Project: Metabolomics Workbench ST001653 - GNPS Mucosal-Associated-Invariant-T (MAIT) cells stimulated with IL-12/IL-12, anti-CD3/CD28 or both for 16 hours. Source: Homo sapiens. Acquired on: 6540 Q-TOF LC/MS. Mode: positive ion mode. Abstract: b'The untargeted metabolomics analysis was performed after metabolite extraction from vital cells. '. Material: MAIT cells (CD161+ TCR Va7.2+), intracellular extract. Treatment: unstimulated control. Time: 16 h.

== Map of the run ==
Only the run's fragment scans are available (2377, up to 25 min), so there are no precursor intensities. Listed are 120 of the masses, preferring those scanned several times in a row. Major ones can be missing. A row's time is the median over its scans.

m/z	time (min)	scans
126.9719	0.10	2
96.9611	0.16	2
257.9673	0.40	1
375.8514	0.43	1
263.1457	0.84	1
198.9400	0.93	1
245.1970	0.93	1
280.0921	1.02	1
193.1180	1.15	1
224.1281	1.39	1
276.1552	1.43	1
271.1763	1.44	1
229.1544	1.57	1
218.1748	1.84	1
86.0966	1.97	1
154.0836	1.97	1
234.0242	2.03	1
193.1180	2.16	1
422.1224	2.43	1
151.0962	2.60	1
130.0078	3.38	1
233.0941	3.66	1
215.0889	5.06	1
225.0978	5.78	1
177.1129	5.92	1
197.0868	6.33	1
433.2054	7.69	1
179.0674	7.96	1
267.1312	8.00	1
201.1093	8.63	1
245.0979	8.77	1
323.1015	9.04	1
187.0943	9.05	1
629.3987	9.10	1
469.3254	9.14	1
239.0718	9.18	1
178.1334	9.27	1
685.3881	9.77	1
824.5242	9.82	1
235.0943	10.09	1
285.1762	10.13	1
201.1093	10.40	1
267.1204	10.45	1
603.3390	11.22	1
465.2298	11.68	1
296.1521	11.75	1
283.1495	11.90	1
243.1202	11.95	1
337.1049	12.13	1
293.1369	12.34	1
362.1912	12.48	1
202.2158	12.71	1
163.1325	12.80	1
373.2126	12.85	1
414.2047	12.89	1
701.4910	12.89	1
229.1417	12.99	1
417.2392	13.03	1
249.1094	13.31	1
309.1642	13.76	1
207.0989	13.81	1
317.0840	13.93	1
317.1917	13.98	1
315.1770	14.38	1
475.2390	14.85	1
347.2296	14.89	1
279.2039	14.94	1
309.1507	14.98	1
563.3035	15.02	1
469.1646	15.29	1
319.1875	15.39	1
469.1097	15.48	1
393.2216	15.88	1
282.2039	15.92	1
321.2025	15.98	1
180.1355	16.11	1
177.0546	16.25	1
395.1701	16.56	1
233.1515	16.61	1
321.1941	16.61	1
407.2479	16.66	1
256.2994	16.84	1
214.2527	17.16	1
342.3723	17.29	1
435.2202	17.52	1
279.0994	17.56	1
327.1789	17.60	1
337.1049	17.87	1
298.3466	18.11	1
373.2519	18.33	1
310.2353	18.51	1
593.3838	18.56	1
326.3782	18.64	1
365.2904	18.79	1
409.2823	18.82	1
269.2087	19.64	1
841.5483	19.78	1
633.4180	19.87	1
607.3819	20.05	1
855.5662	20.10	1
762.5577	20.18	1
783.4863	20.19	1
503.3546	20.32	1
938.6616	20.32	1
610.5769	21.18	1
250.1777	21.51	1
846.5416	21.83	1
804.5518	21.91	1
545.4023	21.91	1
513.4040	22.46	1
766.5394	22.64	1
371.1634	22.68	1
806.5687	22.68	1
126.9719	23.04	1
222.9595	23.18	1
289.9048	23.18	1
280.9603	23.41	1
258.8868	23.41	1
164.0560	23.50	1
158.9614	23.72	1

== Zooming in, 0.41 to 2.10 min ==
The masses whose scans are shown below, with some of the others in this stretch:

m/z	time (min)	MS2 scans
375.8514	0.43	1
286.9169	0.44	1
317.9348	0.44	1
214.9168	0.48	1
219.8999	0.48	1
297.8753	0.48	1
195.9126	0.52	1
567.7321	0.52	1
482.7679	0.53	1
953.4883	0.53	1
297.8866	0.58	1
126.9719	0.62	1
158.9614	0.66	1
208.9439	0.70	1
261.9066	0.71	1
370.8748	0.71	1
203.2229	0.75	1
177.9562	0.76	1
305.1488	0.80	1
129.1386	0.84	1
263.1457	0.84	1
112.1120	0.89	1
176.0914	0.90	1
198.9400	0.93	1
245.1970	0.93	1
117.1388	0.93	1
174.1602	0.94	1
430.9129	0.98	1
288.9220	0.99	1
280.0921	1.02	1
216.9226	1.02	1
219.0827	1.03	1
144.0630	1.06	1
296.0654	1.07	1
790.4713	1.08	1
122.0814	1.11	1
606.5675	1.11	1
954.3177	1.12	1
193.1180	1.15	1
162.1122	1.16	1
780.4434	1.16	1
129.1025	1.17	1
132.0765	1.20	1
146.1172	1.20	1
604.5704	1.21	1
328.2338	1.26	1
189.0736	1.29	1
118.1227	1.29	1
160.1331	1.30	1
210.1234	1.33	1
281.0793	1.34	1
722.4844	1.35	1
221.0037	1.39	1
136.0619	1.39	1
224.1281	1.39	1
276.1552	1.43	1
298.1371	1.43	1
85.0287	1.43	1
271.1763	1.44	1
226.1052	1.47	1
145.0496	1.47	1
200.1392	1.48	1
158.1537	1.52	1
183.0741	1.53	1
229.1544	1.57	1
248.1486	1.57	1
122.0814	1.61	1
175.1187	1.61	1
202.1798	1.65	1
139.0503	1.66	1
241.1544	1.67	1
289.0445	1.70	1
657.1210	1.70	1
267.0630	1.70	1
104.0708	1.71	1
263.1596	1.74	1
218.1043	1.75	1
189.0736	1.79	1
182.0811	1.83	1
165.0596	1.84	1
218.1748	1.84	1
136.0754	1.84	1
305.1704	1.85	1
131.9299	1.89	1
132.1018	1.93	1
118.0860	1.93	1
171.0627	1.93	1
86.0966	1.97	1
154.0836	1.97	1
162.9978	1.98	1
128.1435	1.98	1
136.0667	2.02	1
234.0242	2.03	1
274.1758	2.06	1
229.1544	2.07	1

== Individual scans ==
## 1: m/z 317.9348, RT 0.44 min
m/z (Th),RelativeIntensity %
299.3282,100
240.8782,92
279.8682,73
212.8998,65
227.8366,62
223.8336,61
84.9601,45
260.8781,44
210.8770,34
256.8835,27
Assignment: Reads as inorganic or metal-containing ion. Estimated probability 0.65.

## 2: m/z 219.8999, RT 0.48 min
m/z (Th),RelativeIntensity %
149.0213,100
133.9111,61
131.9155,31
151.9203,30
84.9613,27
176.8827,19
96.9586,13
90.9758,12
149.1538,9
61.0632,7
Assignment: Reads as inorganic or metal-containing ion. Estimated probability 0.65.

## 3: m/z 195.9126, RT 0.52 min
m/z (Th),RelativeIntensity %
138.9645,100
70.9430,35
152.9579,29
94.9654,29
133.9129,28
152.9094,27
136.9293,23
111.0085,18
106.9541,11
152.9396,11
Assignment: Reads as inorganic or metal-containing ion. Estimated probability 0.65.

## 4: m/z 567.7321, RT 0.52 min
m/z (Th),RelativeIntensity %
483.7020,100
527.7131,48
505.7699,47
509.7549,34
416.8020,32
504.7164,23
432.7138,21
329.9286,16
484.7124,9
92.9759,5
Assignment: Reads as inorganic or metal-containing ion. Estimated probability 0.65.

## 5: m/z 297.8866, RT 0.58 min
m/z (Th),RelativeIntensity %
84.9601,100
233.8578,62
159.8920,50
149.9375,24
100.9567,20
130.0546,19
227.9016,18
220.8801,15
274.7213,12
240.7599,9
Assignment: Reads as inorganic or metal-containing ion. Estimated probability 0.65.

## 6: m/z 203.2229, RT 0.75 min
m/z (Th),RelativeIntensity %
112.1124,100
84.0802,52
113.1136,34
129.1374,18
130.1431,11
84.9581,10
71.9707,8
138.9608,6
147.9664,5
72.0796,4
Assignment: Composition C10H27N4+; not identified further. A better scan would help confirm this. Some main peaks are unassigned, so the spectrum may be mixed.

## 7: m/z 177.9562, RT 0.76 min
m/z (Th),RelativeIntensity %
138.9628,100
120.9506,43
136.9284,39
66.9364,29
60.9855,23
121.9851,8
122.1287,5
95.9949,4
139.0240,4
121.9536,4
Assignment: Reads as inorganic or metal-containing ion. Estimated probability 0.65.

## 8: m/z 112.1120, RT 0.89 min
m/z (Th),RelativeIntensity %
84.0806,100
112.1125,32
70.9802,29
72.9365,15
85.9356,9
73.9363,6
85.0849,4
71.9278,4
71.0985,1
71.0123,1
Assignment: Composition C7H14N+; not identified further. Estimated probability 1.00.
Possible structures for C7H14N [M]+ (probability):
4-azoniaspiro[3.4]octane, C1CC[N+]2(C1)CCC2 0.30
1-ethyl-1-azoniabicyclo[3.1.0]hexane, CC[N+]12CCCC1C2 0.05
other 0.65
Assigned peaks:
84.0806 = C5H10N+
112.1125 = C7H14N+ (precursor)

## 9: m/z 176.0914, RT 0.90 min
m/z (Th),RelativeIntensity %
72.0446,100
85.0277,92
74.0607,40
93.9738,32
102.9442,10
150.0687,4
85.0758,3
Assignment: Composition C7H14NO4+; not identified further. Estimated probability 0.98.
Assigned peaks:
72.0446 = C3H6NO+
74.0607 = C3H8NO+
85.0277 = C4H5O2+

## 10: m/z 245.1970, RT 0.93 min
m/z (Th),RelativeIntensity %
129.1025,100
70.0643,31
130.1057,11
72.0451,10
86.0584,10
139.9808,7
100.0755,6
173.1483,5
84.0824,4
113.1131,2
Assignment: Small ions: 129.1025 C6H13N2O+, 72.0451 C3H6NO+, 70.0643 C4H8N+. Possible markers: 70.0643 (proline immonium). Candidate ion formulas, none certain: C11H25N4O2+ 0.34.

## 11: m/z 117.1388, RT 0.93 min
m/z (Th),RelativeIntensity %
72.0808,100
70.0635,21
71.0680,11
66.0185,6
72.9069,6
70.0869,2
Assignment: [M+H]+ of C6H16N2; best candidate, uncertain: Tetramethylethylenediamine, CN(C)CCN(C)C. Estimated probability 0.62. Class: Organonitrogen compounds.
Possible structures for C6H16N2 [M+H]+ (probability):
Tetramethylethylenediamine, CN(C)CCN(C)C 0.62
N,N'-Diethylethylenediamine, CCNCCNCC 0.09
other 0.29
Assigned peaks:
72.0808 = C4H10N+

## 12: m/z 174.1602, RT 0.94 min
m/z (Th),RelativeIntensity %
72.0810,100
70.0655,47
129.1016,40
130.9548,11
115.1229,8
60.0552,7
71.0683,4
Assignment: Composition C8H20N3O+; not identified further. Estimated probability 1.00.
Assigned peaks:
70.0655 = C4H8N+
72.0810 = C4H10N+
115.1229 = C6H15N2+
129.1016 = C6H13N2O+

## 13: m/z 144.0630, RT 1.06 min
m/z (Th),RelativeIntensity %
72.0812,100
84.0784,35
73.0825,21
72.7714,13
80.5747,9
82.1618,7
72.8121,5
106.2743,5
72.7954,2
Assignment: Ion formula probably C4H11NNaO3+. Another ion of the same compound would help confirm this. Estimated probability 0.80.

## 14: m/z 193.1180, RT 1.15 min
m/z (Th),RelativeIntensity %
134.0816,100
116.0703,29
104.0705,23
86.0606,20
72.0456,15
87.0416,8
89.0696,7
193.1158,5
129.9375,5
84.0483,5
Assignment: Ion C7H17N2O4+, likely [M+H]+ of C7H16N2O4; structure open. Estimated probability 0.98. Class: Carboxylic acids and derivatives.
Possible structures for C7H16N2O4 [M+H]+ (probability):
NC(=O)CCNC(CO)(CO)CO 0.30
other 0.70
Assigned peaks:
86.0606 = C4H8NO+
104.0705 = C4H10NO2+
116.0703 = C5H10NO2+
134.0816 = C5H12NO3+

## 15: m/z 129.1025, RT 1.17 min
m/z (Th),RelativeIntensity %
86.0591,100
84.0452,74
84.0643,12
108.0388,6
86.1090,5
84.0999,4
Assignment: Ion C6H13N2O+, likely [M+H]+ of C6H12N2O; structure open. Estimated probability 0.88.
Possible structures for C6H12N2O [M+H]+ (probability):
1-(4,5-dihydro-1,3-oxazol-2-yl)propan-2-amine, CC(N)CC1=NCCO1 0.05
N-[2-(aziridin-1-yl)ethyl]acetamide, CC(=O)NCCN1CC1 0.05
other 0.90
Assigned peaks:
84.0452 = C4H6NO+
86.0591 = C4H8NO+

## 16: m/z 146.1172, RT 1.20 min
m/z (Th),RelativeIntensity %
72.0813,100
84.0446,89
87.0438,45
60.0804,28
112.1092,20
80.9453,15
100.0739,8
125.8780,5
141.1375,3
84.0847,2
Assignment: Composition C7H16NO2+; not identified further. Estimated probability 1.00.
Assigned peaks:
60.0804 = C3H10N+
72.0813 = C4H10N+
84.0446 = C4H6NO+
87.0438 = C4H7O2+

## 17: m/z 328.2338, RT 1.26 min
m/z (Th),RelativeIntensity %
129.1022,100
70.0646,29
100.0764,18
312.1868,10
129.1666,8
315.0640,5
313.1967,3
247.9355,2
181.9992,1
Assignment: Small ions: 100.0764 C5H10NO+, 70.0646 C4H8N+. Possible markers: 70.0646 (proline immonium).

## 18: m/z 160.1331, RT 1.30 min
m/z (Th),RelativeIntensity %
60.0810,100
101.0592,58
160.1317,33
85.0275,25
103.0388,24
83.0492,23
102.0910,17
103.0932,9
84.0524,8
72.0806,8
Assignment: Composition C8H18NO2+; not identified further. Estimated probability 1.00. Class: Organonitrogen compounds.
Assigned peaks:
60.0810 = C3H10N+
72.0806 = C4H10N+
83.0492 = C5H7O+
85.0275 = C4H5O2+
101.0592 = C5H9O2+
102.0910 = C5H12NO+
160.1317 = C8H18NO2+ (precursor)

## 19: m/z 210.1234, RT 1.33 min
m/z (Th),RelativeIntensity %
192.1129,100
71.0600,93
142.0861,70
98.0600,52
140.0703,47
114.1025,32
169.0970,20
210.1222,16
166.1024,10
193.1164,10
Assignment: Ion C10H16N3O2+, likely [M+H]+ of C10H15N3O2; structure open. Estimated probability 0.92.
Assigned peaks:
71.0600 = C3H7N2+
98.0600 = C5H8NO+
114.1025 = C5H12N3+
140.0703 = C7H10NO2+
142.0861 = C7H12NO2+
169.0970 = C8H13N2O2+
192.1129 = C10H14N3O+
210.1222 = C10H16N3O2+ (precursor)

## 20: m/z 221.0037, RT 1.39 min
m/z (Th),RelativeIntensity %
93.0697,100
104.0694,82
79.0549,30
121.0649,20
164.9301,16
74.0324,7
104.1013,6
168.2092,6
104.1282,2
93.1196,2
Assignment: Unassigned.

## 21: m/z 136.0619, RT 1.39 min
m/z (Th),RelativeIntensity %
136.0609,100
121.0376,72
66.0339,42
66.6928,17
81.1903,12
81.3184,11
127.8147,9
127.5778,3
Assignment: Ion formula probably C5H6N5+. A better scan would help confirm this. Estimated probability 0.82.

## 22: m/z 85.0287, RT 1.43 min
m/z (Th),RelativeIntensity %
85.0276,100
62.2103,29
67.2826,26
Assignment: Ion formula probably C4H5O2+. May be an in-source fragment.

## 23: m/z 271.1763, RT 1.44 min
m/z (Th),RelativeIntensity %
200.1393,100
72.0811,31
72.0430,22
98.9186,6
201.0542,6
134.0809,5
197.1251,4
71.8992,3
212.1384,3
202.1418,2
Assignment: Candidate ion formulas, none certain: C12H23N4O3+ 0.60. The first would be C12H22N4O3 as [M+H]+. Assuming C12H23N4O3+: fragments: 200.1393 C9H18N3O2+, 134.0809 C5H12NO3+, 72.0811 C4H10N+.

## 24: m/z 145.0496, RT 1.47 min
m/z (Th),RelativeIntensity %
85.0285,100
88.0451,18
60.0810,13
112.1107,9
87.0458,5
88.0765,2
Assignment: Composition C6H9O4+; not identified further. Estimated probability 0.97.
Assigned peaks:
85.0285 = C4H5O2+

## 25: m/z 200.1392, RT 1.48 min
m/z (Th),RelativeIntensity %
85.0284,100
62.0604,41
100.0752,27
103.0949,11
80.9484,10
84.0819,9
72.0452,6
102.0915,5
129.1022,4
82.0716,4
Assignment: Ion formula probably C9H18N3O2+. Estimated probability 0.69.
Assigned peaks:
62.0604 = C2H8NO+
72.0452 = C3H6NO+
85.0284 = C4H5O2+
100.0752 = C5H10NO+
102.0915 = C5H12NO+
129.1022 = C6H13N2O+

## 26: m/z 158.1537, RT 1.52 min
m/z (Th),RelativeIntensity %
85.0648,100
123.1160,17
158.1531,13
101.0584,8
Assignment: Composition C9H20NO+; not identified further. Estimated probability 0.98.
Assigned peaks:
85.0648 = C5H9O+
123.1160 = C9H15+
158.1531 = C9H20NO+ (precursor)

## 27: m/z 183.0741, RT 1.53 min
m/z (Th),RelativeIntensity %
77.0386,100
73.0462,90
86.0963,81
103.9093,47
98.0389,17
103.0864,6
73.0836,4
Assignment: Small ions: 103.0864 C4H11N2O+, 86.0963 C5H12N+. Possible markers: 86.0963 (leucine or isoleucine immonium).

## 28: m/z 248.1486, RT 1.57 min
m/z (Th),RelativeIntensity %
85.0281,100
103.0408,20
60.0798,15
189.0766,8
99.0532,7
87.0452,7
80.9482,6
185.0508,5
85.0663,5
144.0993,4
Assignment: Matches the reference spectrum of CAR 4:0;O: C11H21NO5, ion [M+H]+. Belongs to acylcarnitine.
Assigned peaks:
60.0798 = C3H10N+
85.0281 = C4H5O2+
103.0408 = C7H5N+•
189.0766 = C8H13O5+

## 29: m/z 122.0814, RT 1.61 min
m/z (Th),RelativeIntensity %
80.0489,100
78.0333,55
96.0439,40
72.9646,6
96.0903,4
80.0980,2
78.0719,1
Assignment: Small ions: 80.0489 C5H6N+, 78.0333 C5H4N+.

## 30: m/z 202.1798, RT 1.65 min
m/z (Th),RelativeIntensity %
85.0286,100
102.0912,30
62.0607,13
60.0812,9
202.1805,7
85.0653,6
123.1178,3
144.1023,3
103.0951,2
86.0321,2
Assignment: Composition C11H24NO2+; not identified further. Estimated probability 0.92.
Assigned peaks:
60.0812 = C3H10N+
62.0607 = C2H8NO+
85.0286 = C4H5O2+
85.0653 = C5H9O+
102.0912 = C5H12NO+
202.1805 = C11H24NO2+ (precursor)

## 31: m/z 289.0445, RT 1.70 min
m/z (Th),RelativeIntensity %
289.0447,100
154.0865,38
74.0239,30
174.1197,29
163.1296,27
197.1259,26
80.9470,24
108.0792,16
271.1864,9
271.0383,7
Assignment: Small ions: 74.0239 C2H4NO2+.

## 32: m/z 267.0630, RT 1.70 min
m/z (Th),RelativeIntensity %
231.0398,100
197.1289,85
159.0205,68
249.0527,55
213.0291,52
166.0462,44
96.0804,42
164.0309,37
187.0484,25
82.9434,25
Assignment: Precursor loses H2O to 249.0527. Small ions: 96.0804 C6H10N+.

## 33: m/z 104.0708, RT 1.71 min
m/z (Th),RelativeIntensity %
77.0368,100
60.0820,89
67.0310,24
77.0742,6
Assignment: Ion formula probably C4H10NO2+.

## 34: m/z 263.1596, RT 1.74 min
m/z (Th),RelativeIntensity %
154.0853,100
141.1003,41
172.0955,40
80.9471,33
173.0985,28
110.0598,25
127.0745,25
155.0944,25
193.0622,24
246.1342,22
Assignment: Precursor loses NH3 to 246.1342, C3H9NO2 to 172.0955.

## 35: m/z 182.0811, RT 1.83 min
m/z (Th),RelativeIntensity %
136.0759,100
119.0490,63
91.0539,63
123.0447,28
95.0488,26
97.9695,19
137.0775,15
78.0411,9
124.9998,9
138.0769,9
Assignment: Formula C9H11NO3, ion [M+H]+. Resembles Tyrosine (NC(Cc1ccc(O)cc1)C(=O)O) but not peak for peak; possibly an isomer. Belongs to Carboxylic acids and derivatives.
Assigned peaks:
91.0539 = C7H7+
95.0488 = C6H7O+
119.0490 = C8H7O+
123.0447 = C7H7O2+
136.0759 = C8H10NO+

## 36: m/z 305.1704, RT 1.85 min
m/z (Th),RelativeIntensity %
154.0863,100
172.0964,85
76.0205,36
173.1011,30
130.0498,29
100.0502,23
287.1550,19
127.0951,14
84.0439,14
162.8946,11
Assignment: Ion formula probably C13H25N2O6+. Estimated probability 0.80.
Assigned peaks:
84.0439 = C4H6NO+
130.0498 = C5H8NO3+
154.0863 = C8H12NO2+
172.0964 = C8H14NO3+

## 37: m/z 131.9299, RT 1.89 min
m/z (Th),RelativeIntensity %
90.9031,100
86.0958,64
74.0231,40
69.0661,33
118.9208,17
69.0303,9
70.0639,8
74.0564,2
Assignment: No confident match or formula.

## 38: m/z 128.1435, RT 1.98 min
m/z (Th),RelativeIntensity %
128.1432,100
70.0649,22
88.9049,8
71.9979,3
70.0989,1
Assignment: Ion C8H18N+, likely [M+H]+ of C8H17N; structure open. Estimated probability 0.85.
Assigned peaks:
70.0649 = C4H8N+
128.1432 = C8H18N+ (precursor)

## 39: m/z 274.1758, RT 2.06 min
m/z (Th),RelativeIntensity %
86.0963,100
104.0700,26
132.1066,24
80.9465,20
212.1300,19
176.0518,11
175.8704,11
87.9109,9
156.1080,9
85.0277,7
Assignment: Small ions: 104.0700 C4H10NO2+, 86.0963 C5H12N+, 85.0277 C4H5O2+. Possible markers: 86.0963 (leucine or isoleucine immonium). Candidate ion formulas, none certain: C12H24N3O4+ 0.08.

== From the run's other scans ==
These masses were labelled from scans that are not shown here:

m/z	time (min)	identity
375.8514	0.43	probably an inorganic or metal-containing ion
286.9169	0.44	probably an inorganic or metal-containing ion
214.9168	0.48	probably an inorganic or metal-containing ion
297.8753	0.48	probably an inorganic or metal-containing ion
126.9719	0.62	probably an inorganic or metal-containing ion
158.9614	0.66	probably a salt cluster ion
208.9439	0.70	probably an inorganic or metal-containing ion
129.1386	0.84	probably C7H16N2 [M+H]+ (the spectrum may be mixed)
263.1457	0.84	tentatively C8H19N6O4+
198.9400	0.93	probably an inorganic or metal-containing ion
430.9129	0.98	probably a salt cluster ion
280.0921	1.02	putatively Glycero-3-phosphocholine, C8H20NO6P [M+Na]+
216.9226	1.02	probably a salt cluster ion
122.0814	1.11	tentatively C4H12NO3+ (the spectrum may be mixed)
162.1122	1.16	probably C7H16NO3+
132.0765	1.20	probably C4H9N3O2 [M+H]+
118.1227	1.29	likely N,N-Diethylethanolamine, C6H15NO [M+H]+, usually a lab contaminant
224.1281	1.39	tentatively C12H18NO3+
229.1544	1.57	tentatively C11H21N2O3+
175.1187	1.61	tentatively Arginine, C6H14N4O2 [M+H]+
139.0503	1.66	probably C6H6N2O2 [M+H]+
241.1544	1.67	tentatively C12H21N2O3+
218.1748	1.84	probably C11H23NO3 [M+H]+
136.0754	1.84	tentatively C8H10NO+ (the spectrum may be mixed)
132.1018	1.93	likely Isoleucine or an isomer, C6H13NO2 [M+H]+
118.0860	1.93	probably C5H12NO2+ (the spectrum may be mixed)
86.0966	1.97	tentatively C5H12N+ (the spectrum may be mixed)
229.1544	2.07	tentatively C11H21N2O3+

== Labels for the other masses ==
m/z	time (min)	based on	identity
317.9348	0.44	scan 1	probably an inorganic or metal-containing ion
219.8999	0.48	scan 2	probably an inorganic or metal-containing ion
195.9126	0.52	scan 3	probably an inorganic or metal-containing ion
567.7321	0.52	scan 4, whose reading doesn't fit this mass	unlabelled
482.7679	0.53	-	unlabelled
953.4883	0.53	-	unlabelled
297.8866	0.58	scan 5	probably an inorganic or metal-containing ion
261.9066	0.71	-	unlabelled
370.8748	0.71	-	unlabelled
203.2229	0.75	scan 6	probably C10H27N4+ (the spectrum may be mixed)
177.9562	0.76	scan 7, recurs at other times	probably an inorganic or metal-containing ion (perhaps background, or a peak's tail)
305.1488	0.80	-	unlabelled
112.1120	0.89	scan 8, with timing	probably [M+H-NH3]+ of the molecule that gives 129.1386 (C7H16N2)
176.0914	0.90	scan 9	C7H14NO4+
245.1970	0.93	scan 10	unlabelled
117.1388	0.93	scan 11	tentatively Tetramethylethylenediamine, C6H16N2 [M+H]+, usually a lab contaminant
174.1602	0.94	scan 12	C8H20N3O+
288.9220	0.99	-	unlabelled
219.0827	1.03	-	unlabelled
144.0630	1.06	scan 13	tentatively C4H11NNaO3+
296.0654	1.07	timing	probably [M+K]+ of the molecule that gives 280.0921 (putatively Glycero-3-phosphocholine)
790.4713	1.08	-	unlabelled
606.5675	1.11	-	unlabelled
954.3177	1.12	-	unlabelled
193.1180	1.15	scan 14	probably C7H16N2O4 [M+H]+
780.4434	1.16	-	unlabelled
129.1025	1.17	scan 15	probably C6H12N2O [M+H]+
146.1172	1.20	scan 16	C7H16NO2+
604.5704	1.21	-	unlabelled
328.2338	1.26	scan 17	unlabelled
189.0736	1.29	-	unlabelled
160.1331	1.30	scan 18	C8H18NO2+
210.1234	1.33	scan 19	probably C10H15N3O2 [M+H]+
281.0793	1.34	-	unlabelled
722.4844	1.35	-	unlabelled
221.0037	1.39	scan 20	unlabelled
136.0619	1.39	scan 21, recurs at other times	tentatively C5H6N5+ (perhaps background, or a peak's tail)
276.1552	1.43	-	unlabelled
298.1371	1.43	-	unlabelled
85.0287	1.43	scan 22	tentatively C4H5O2+
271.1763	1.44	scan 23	unlabelled
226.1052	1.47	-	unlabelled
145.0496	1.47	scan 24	C6H9O4+
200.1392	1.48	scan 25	tentatively C9H18N3O2+
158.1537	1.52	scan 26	C9H20NO+
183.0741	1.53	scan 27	unlabelled
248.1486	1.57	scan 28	putatively CAR 4:0;O, C11H21NO5 [M+H]+
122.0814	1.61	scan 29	unlabelled
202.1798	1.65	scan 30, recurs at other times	C11H24NO2+ (perhaps background, or a peak's tail)
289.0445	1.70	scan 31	unlabelled
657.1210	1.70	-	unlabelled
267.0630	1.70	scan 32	unlabelled
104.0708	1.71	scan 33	tentatively C4H10NO2+
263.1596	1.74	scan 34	unlabelled
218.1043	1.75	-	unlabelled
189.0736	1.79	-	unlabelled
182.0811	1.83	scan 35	tentatively Tyrosine or an isomer, C9H11NO3 [M+H]+
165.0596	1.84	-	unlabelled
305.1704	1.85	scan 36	tentatively C13H25N2O6+
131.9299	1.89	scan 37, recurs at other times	unlabelled (perhaps background, or a peak's tail)
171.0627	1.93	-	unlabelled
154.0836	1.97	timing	probably [M+Na]+ of the molecule that gives 132.1018 (likely Isoleucine or an isomer)
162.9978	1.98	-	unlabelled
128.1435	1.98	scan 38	probably C8H17N [M+H]+
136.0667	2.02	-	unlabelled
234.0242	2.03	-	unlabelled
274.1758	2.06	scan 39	unlabelled

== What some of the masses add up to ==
- At 0.84 min, 2 masses probably come from one molecule, C7H16N2: 129.1386 [M+H]+ and 112.1120 [M+H-NH3]+.
- At 1.02 min, 2 masses probably come from one molecule, putatively Glycero-3-phosphocholine (C8H20NO6P): 280.0921 [M+Na]+ and 296.0654 [M+K]+.
- At 1.93 min, 2 masses probably come from one molecule, likely Isoleucine or an isomer (C6H13NO2): 132.1018 [M+H]+ and 154.0836 [M+Na]+.